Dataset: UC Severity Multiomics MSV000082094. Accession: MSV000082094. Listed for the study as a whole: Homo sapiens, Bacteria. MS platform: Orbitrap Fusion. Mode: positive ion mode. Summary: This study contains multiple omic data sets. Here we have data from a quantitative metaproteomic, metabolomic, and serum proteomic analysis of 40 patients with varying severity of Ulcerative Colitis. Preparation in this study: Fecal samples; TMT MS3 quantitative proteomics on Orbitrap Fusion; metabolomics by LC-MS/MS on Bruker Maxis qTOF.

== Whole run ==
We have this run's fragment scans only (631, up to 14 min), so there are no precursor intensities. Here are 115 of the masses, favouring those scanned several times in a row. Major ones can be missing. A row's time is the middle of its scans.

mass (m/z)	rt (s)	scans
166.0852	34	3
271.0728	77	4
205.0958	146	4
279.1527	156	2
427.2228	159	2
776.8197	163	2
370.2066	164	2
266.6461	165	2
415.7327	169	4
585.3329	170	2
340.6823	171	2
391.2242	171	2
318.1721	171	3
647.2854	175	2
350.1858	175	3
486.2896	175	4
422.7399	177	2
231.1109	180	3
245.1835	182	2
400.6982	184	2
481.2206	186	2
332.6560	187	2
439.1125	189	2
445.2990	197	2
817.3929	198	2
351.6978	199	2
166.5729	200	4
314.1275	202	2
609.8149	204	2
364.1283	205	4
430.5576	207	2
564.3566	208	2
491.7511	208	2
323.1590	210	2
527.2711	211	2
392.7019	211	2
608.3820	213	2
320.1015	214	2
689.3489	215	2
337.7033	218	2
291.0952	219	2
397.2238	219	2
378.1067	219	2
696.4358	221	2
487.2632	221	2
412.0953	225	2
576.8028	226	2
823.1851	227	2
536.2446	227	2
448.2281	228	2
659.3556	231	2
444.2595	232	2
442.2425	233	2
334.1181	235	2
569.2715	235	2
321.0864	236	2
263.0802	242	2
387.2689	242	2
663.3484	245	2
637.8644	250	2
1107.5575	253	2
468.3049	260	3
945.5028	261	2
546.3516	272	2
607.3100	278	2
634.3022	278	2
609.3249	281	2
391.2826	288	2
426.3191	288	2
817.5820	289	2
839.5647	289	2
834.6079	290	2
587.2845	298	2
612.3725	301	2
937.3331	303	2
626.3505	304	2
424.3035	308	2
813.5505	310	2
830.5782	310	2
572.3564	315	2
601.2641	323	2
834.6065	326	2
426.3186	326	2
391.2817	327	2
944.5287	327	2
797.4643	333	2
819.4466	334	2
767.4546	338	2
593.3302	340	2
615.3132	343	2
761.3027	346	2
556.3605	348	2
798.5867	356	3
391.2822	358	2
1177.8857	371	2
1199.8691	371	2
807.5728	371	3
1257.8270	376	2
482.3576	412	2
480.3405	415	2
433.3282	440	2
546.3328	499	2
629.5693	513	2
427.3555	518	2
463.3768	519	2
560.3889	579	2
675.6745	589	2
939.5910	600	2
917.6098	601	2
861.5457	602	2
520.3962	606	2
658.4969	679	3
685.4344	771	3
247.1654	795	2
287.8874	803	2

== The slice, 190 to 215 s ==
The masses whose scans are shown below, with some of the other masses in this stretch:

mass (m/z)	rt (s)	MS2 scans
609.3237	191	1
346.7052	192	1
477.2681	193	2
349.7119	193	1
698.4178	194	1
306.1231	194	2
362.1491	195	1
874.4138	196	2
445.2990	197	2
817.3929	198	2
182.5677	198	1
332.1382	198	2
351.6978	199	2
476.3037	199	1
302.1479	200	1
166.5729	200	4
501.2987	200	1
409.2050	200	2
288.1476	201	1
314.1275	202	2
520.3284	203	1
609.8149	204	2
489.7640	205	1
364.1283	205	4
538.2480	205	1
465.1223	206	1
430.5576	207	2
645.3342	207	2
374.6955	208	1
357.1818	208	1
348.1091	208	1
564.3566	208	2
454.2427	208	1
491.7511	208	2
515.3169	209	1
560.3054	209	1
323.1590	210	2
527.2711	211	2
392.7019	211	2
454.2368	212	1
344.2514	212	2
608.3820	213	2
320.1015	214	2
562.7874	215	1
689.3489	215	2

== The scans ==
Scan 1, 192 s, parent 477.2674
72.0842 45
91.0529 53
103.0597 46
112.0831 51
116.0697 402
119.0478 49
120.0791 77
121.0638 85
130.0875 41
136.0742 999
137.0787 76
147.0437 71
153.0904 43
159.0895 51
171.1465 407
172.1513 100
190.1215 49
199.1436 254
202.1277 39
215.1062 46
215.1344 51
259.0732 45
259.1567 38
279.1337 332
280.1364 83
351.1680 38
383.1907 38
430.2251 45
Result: Likely formula C24H36N4O6 ([M+H]+, ion C24H37N4O6+). Estimated probability 0.95.
Peak formulas, by exact mass:
91.0529: C7H7+
116.0697: C5H10NO2+
119.0478: C8H7O+
120.0791: C8H10N+
121.0638: C8H9O+
136.0742: C8H10NO+
147.0437: C9H7O2+
153.0904: C9H13O2+
159.0895: C10H11N2+
190.1215: C12H16NO+
199.1436: C10H19N2O2+
215.1062: C14H15O2+
259.0732: C18H11O2+
279.1337: C14H19N2O4+
Candidates for C24H36N4O6 [M+H]+, with the chance of each:
CC(C)C(N)C(=O)NC(C(=O)NC(Cc1ccc(O)cc1)C(=O)N1CCCC1C(=O)O)C(C)C (in silico) 22%
none of these 78%

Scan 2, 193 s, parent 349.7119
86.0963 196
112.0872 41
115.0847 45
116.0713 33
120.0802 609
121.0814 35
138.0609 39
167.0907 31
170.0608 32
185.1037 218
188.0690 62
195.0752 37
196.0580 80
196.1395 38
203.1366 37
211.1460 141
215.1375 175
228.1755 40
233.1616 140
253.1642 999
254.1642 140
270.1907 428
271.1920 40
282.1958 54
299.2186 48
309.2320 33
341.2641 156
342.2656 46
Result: By mass alone: 120.0802 C8H10N+, 86.0963 C5H12N+. Commonly read as 120.0802 (phenylalanine immonium), 86.0963 (leucine or isoleucine immonium), though other structures fit.

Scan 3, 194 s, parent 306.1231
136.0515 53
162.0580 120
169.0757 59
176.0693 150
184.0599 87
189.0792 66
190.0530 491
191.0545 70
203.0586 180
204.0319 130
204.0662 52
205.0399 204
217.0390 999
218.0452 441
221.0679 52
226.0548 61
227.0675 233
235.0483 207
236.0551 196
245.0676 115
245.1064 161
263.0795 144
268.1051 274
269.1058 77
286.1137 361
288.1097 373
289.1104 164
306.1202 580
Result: Tentative formulas, best first: C18H16N3O2+ 0.36.

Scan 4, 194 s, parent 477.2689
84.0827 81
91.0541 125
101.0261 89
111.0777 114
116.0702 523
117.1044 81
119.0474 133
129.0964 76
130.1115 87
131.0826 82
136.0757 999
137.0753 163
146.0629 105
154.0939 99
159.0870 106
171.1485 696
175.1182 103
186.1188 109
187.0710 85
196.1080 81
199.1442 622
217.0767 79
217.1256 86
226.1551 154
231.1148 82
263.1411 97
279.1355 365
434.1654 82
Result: Tentative composition C24H37N4O6+. Estimated probability 0.59.
Peak formulas, by exact mass:
91.0541: C7H7+
116.0702: C5H10NO2+
136.0757: C8H10NO+
159.0870: C5H11N4O2+
171.1485: C9H19N2O+
175.1182: C6H15N4O2+
187.0710: C7H11N2O4+
196.1080: C9H14N3O2+
199.1442: C10H19N2O2+
217.0767: C15H9N2+
231.1148: C18H15+
Candidates for C24H36N4O6 [M+H]+, with the chance of each:
CC(=O)NC(CCCCN(C)C)C(=O)NC(Cc1ccc(O)cc1)C(=O)N1CCCC1C(=O)O (in silico) 5%
CC(C)C(N)C(=O)NC(C(=O)NC(Cc1ccc(O)cc1)C(=O)N1CCCC1C(=O)O)C(C)C (in silico) 3%
CCC(C)C(N)C(=O)NC(C)(C)C(=O)NC(Cc1ccc(O)cc1)C(=O)N1CCCC1C(=O)O (in silico) 3%
none of these 89%

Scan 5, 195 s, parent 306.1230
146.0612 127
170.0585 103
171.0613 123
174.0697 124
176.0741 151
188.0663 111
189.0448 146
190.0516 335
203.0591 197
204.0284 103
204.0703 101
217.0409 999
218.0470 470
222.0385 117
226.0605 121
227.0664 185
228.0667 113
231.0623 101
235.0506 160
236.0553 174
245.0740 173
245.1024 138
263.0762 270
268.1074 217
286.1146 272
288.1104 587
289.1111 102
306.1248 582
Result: [M+H]+ of C15H16FN3O3, probably NCCNc1cc2c(cc1F)c(=O)c(C(=O)O)cn2C1CC1. Estimated probability 0.70. Class: Quinolines and derivatives.
Peak formulas, by exact mass:
146.0612: C6H9FNO2+
170.0585: C11H8NO+
174.0697: C11H9FN+
217.0409: C11H6FN2O2+ (loss of C4H11NO)
235.0506: C11H8FN2O3+ (loss of C4H9N)
288.1104: C15H15FN3O2+ (loss of H2O)
306.1248: C15H17FN3O3+ precursor
Candidates for C15H16FN3O3 [M+H]+, with the chance of each:
NCCNc1cc2c(cc1F)c(=O)c(C(=O)O)cn2C1CC1 70%
none of these 30%

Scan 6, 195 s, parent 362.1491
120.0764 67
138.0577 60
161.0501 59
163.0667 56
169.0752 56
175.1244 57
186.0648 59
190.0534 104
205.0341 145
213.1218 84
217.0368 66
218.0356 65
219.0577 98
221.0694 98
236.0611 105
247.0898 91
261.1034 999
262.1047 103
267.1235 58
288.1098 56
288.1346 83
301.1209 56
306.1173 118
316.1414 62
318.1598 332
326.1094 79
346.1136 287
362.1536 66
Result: [M+H]+ of C18H20FN3O4, probably Levofloxacin, CC1COc2c(N3CCN(C)CC3)c(F)cc3c(=O)c(C(=O)O)cn1c23. Estimated probability 0.81. Class: Quinolines and derivatives.
Peak formulas, by exact mass:
120.0764: C3H10N3O2+
161.0501: C9H6FN2+
163.0667: C9H8FN2+
175.1244: C8H16FN2O+
218.0356: C10H5FN3O2+
219.0577: C16H8F+
221.0694: C11H10FN2O2+
261.1034: C14H14FN2O2+
288.1098: C18H14N3O+
318.1598: C17H21FN3O2+ (loss of CO2)
362.1536: C18H21FN3O4+ precursor
Candidates for C18H20FN3O4 [M+H]+, with the chance of each:
Levofloxacin, CC1COc2c(N3CCN(C)CC3)c(F)cc3c(=O)c(C(=O)O)cn1c23 81%
CC1C(C(=O)O)Oc2c(N3CCN(C)CC3)c(F)cc3c(=O)ccn1c23 6%
none of these 13%

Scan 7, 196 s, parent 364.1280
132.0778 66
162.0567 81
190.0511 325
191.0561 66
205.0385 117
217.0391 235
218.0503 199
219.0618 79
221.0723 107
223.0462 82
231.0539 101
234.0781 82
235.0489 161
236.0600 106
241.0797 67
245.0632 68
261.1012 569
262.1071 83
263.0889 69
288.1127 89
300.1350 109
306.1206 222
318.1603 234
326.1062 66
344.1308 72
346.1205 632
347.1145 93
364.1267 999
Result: Tentative composition C17H19FN3O5+. Estimated probability 0.62.
Peak formulas, by exact mass:
162.0567: C6H9FNO3+
190.0511: C7H9FNO4+
205.0385: C10H6FN2O2+
221.0723: C11H10FN2O2+
236.0600: C14H7FN3+
241.0797: C10H13N2O5+
261.1012: C14H14FN2O2+
263.0889: C14H15O5+
288.1127: C15H15FN3O2+ (loss of C2H4O3)
346.1205: C17H17FN3O4+ (loss of H2O)
364.1267: C17H19FN3O5+ precursor
Candidates for C17H18FN3O5 [M+H]+, with the chance of each:
O=C(O)c1cn(C2CC2)c2c(O)c([N+]3([O-])CCNCC3)c(F)cc2c1=O (in silico) 12%
none of these 88%

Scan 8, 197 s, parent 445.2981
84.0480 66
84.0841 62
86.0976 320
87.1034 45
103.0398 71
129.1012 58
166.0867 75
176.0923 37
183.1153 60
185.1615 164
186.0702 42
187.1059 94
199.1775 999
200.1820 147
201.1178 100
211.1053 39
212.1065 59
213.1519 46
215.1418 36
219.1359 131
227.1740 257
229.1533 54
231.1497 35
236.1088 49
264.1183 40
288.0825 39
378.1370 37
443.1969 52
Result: Ion formula C21H41N4O6+; adduct and structure open. This scan alone may not settle the call. Some main peaks are unassigned, so the spectrum may be mixed.

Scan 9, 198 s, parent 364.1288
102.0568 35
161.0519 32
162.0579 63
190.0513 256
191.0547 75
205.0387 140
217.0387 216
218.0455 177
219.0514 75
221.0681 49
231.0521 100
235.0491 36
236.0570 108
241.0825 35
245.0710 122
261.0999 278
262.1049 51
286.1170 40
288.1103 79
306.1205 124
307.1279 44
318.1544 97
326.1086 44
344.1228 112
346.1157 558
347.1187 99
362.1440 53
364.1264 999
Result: Likely formula C17H18FN3O5 ([M+H]+, ion C17H19FN3O5+). Estimated probability 0.76. Class: Quinolines and derivatives.
Peak formulas, by exact mass:
190.0513: C7H9FNO4+
205.0387: C10H6FN2O2+
241.0825: C10H13N2O5+
307.1279: C15H19N2O5+ (loss of C2FN)
344.1228: C17H18N3O5+ (loss of HF)
346.1157: C17H17FN3O4+ (loss of H2O)
364.1264: C17H19FN3O5+ precursor
Candidates for C17H18FN3O5 [M+H]+, with the chance of each:
O=C(O)c1cn(C2CC2)c2c(O)c([N+]3([O-])CCNCC3)c(F)cc2c1=O (in silico) 12%
COc1c(NCCNC=O)c(F)cc2c(=O)c(C(=O)O)cn(C3CC3)c12 (in silico) 4%
none of these 84%

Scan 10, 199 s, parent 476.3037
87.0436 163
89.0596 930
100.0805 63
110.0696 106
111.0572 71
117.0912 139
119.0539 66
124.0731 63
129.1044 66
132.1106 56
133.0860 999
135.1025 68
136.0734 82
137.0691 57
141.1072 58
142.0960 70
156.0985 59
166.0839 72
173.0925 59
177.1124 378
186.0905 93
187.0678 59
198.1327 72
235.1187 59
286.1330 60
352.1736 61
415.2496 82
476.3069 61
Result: [M+NH4]+ of C20H42O11, probably decaethylene glycol, OCCOCCOCCOCCOCCOCCOCCOCCOCCOCCO. Estimated probability 0.82. Class: Organooxygen compounds.
Peak formulas, by exact mass:
87.0436: C4H7O2+
89.0596: C4H9O2+ (piece *CCOCCO)
117.0912: C6H13O2+
133.0860: C6H13O3+ (piece *CCOCCOCCO)
177.1124: C8H17O4+ (piece *CCOCCOCCOCCO)
186.0905: C12H12NO+
415.2496: C18H39O10+ (piece *OCCOCCOCCOCCOCCOCCOCCOCCOCCO)
476.3069: C20H46NO11+ precursor
Candidates for C20H42O11 [M+NH4]+, with the chance of each:
decaethylene glycol, OCCOCCOCCOCCOCCOCCOCCOCCOCCOCCO 82%
none of these 18%

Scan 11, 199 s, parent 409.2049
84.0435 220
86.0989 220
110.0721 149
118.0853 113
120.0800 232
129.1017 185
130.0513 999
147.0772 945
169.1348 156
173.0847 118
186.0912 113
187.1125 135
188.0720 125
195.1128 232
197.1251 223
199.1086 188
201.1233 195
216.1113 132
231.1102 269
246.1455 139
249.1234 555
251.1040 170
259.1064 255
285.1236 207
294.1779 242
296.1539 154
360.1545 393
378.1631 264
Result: Precursor loses CH5N to 378.1631. By mass alone: 118.0853 C5H12NO2+.

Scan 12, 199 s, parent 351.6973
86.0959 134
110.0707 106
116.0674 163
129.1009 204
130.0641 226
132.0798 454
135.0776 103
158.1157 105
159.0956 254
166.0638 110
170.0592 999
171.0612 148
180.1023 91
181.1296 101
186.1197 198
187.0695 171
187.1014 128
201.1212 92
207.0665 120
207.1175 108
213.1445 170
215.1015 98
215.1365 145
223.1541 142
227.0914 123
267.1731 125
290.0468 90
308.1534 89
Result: By mass alone: 86.0959 C5H12N+.

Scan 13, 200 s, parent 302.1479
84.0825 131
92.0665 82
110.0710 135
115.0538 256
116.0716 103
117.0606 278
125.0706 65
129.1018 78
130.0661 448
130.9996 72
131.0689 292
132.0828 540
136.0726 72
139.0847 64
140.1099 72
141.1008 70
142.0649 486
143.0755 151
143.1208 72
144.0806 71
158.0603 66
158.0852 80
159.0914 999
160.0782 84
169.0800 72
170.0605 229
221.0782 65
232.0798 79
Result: [M+H]+ of C16H19N3O3; probably trp-pro, NC(Cc1c[nH]c2ccccc12)C(=O)N1CCCC1C(=O)O or a near isomer. Estimated probability 0.79. Class: Carboxylic acids and derivatives. This scan alone may not settle the call.
Peak formulas, by exact mass:
110.0710: C5H8N3+
115.0538: C9H7+
125.0706: C6H9N2O+
129.1018: C6H13N2O+
131.0689: C6H11O3+
139.0847: C7H11N2O+
141.1008: C7H13N2O+
142.0649: C10H8N+
158.0603: C10H8NO+
159.0914: C10H11N2+
170.0605: C11H8NO+

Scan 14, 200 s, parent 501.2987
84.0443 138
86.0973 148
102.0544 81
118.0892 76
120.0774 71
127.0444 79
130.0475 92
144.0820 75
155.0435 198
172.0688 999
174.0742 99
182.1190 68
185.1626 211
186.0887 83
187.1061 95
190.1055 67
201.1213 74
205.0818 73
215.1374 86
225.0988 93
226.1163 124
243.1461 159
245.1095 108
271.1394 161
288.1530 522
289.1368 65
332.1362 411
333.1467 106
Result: By mass alone: 102.0544 C4H8NO2+, 86.0973 C5H12N+, 84.0443 C4H6NO+.

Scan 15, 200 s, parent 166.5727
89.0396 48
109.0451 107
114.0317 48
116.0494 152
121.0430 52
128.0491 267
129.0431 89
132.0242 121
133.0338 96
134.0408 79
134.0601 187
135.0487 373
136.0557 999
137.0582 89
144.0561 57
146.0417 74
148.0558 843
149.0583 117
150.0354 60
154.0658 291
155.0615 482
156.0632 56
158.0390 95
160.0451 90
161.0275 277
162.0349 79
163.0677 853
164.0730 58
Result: Unknown.

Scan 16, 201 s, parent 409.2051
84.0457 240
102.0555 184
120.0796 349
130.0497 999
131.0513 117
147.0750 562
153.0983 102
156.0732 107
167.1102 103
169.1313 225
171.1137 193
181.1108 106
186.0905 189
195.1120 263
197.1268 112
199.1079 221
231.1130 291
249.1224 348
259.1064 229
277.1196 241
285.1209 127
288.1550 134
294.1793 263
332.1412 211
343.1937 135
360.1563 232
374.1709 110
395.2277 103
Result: Precursor loses H2O + NH3 to 374.1709. By mass alone: 147.0750 C5H11N2O3+, 130.0497 C5H8NO3+, 102.0555 C4H8NO2+.

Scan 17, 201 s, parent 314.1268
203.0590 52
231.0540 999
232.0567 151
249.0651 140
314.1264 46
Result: Tentative composition C17H17FN3O2+. This ion alone may not settle the call. Estimated probability 0.76.
Peak formulas, by exact mass:
231.0540: C12H8FN2O2+ (loss of C5H9N)
314.1264: C17H17FN3O2+ precursor

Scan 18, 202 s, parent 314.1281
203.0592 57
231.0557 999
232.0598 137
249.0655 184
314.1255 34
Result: Ion formula C17H17FN3O2+; adduct and structure open. This ion alone may not settle the call. Estimated probability 0.97.
Peak formulas, by exact mass:
231.0557: C12H8FN2O2+ (loss of C5H9N)
314.1255: C17H17FN3O2+ precursor

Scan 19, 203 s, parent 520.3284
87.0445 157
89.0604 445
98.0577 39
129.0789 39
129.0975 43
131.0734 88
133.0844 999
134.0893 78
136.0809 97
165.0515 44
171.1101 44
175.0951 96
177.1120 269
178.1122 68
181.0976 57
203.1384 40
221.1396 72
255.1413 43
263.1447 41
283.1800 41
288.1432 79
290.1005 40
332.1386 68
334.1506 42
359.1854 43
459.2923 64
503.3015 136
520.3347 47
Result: [M+NH4]+ of C22H46O12, probably undecaethylene glycol, OCCOCCOCCOCCOCCOCCOCCOCCOCCOCCOCCO. Estimated probability 0.87. Class: Organooxygen compounds.
Peak formulas, by exact mass:
87.0445: C4H7O2+
89.0604: C4H9O2+ (piece *CCOCCO)
133.0844: C6H13O3+ (piece *CCOCCOCCO)
175.0951: C8H15O4+
177.1120: C8H17O4+ (piece *CCOCCOCCOCCO)
255.1413: C10H23O7+
503.3015: C22H47O12+ (loss of NH3)
520.3347: C22H50NO12+ precursor
Candidates for C22H46O12 [M+NH4]+, with the chance of each:
undecaethylene glycol, OCCOCCOCCOCCOCCOCCOCCOCCOCCOCCOCCO 87%
none of these 13%

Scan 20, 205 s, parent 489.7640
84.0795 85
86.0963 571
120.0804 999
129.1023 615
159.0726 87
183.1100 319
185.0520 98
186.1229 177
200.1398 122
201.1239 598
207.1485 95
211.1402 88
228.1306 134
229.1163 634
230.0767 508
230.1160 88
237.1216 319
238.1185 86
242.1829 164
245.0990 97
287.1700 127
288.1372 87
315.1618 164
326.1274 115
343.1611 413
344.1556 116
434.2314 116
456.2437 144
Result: By mass alone: 120.0804 C8H10N+, 86.0963 C5H12N+, 84.0795 C5H10N+. Commonly read as 120.0804 (phenylalanine immonium), 86.0963 (leucine or isoleucine immonium), though other structures fit.

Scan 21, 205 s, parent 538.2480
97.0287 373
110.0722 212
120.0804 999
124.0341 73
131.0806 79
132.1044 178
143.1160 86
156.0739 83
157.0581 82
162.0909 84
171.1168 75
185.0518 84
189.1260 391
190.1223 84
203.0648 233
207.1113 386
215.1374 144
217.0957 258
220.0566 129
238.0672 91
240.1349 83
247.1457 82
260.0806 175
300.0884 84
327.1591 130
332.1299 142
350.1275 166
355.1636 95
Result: By mass alone: 171.1168 C13H15+, 120.0804 C8H10N+. Commonly read as 120.0804 (phenylalanine immonium), though other structures fit.

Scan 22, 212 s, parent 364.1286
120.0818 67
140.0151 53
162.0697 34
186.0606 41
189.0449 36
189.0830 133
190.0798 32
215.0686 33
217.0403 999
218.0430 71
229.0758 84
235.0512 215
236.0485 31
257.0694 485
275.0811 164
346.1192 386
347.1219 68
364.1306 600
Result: Likely formula C17H18FN3O5 ([M+H]+, ion C17H19FN3O5+). Estimated probability 0.88.
Peak formulas, by exact mass:
120.0818: C5H11FNO+
189.0830: C11H10FN2+
257.0694: C14H10FN2O2+
346.1192: C17H17FN3O4+ (loss of H2O)
364.1306: C17H19FN3O5+ precursor

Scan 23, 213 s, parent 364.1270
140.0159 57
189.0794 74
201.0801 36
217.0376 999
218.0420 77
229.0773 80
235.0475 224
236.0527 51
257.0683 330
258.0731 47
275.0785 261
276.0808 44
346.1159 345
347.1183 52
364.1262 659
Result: Likely formula C17H18FN3O5 ([M+H]+, ion C17H19FN3O5+). Estimated probability 0.89.
Peak formulas, by exact mass:
229.0773: C13H10FN2O+
275.0785: C17H11N2O2+
346.1159: C17H17FN3O4+ (loss of H2O)
364.1262: C17H19FN3O5+ precursor

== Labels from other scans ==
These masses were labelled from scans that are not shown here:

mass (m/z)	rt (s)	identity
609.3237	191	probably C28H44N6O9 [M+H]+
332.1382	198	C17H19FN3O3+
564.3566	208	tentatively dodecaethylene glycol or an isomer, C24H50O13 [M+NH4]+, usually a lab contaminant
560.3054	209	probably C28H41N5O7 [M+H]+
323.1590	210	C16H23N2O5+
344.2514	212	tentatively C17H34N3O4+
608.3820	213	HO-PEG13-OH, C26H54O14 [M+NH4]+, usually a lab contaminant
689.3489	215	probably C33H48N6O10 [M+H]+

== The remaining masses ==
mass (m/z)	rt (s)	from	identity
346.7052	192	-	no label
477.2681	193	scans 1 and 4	probably C24H36N4O6 [M+H]+
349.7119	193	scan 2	no label
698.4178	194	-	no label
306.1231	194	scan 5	likely NCCNc1cc2c(cc1F)c(=O)c(C(=O)O)cn2C1CC1, C15H16FN3O3 [M+H]+
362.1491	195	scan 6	likely Levofloxacin, C18H20FN3O4 [M+H]+
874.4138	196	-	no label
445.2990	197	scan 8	probably C21H41N4O6+ (the spectrum may be mixed)
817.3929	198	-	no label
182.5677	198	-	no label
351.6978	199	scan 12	no label
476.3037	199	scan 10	likely decaethylene glycol, C20H42O11 [M+NH4]+, usually a lab contaminant
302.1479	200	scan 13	likely trp-pro or an isomer, C16H19N3O3 [M+H]+
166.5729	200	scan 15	no label
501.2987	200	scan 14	no label
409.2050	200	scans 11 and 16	no label
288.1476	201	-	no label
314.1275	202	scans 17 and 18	tentatively C17H17FN3O2+
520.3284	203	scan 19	likely undecaethylene glycol, C22H46O12 [M+NH4]+, usually a lab contaminant
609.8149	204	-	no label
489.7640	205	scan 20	no label
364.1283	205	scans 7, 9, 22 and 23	probably C17H18FN3O5 [M+H]+
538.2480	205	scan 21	no label
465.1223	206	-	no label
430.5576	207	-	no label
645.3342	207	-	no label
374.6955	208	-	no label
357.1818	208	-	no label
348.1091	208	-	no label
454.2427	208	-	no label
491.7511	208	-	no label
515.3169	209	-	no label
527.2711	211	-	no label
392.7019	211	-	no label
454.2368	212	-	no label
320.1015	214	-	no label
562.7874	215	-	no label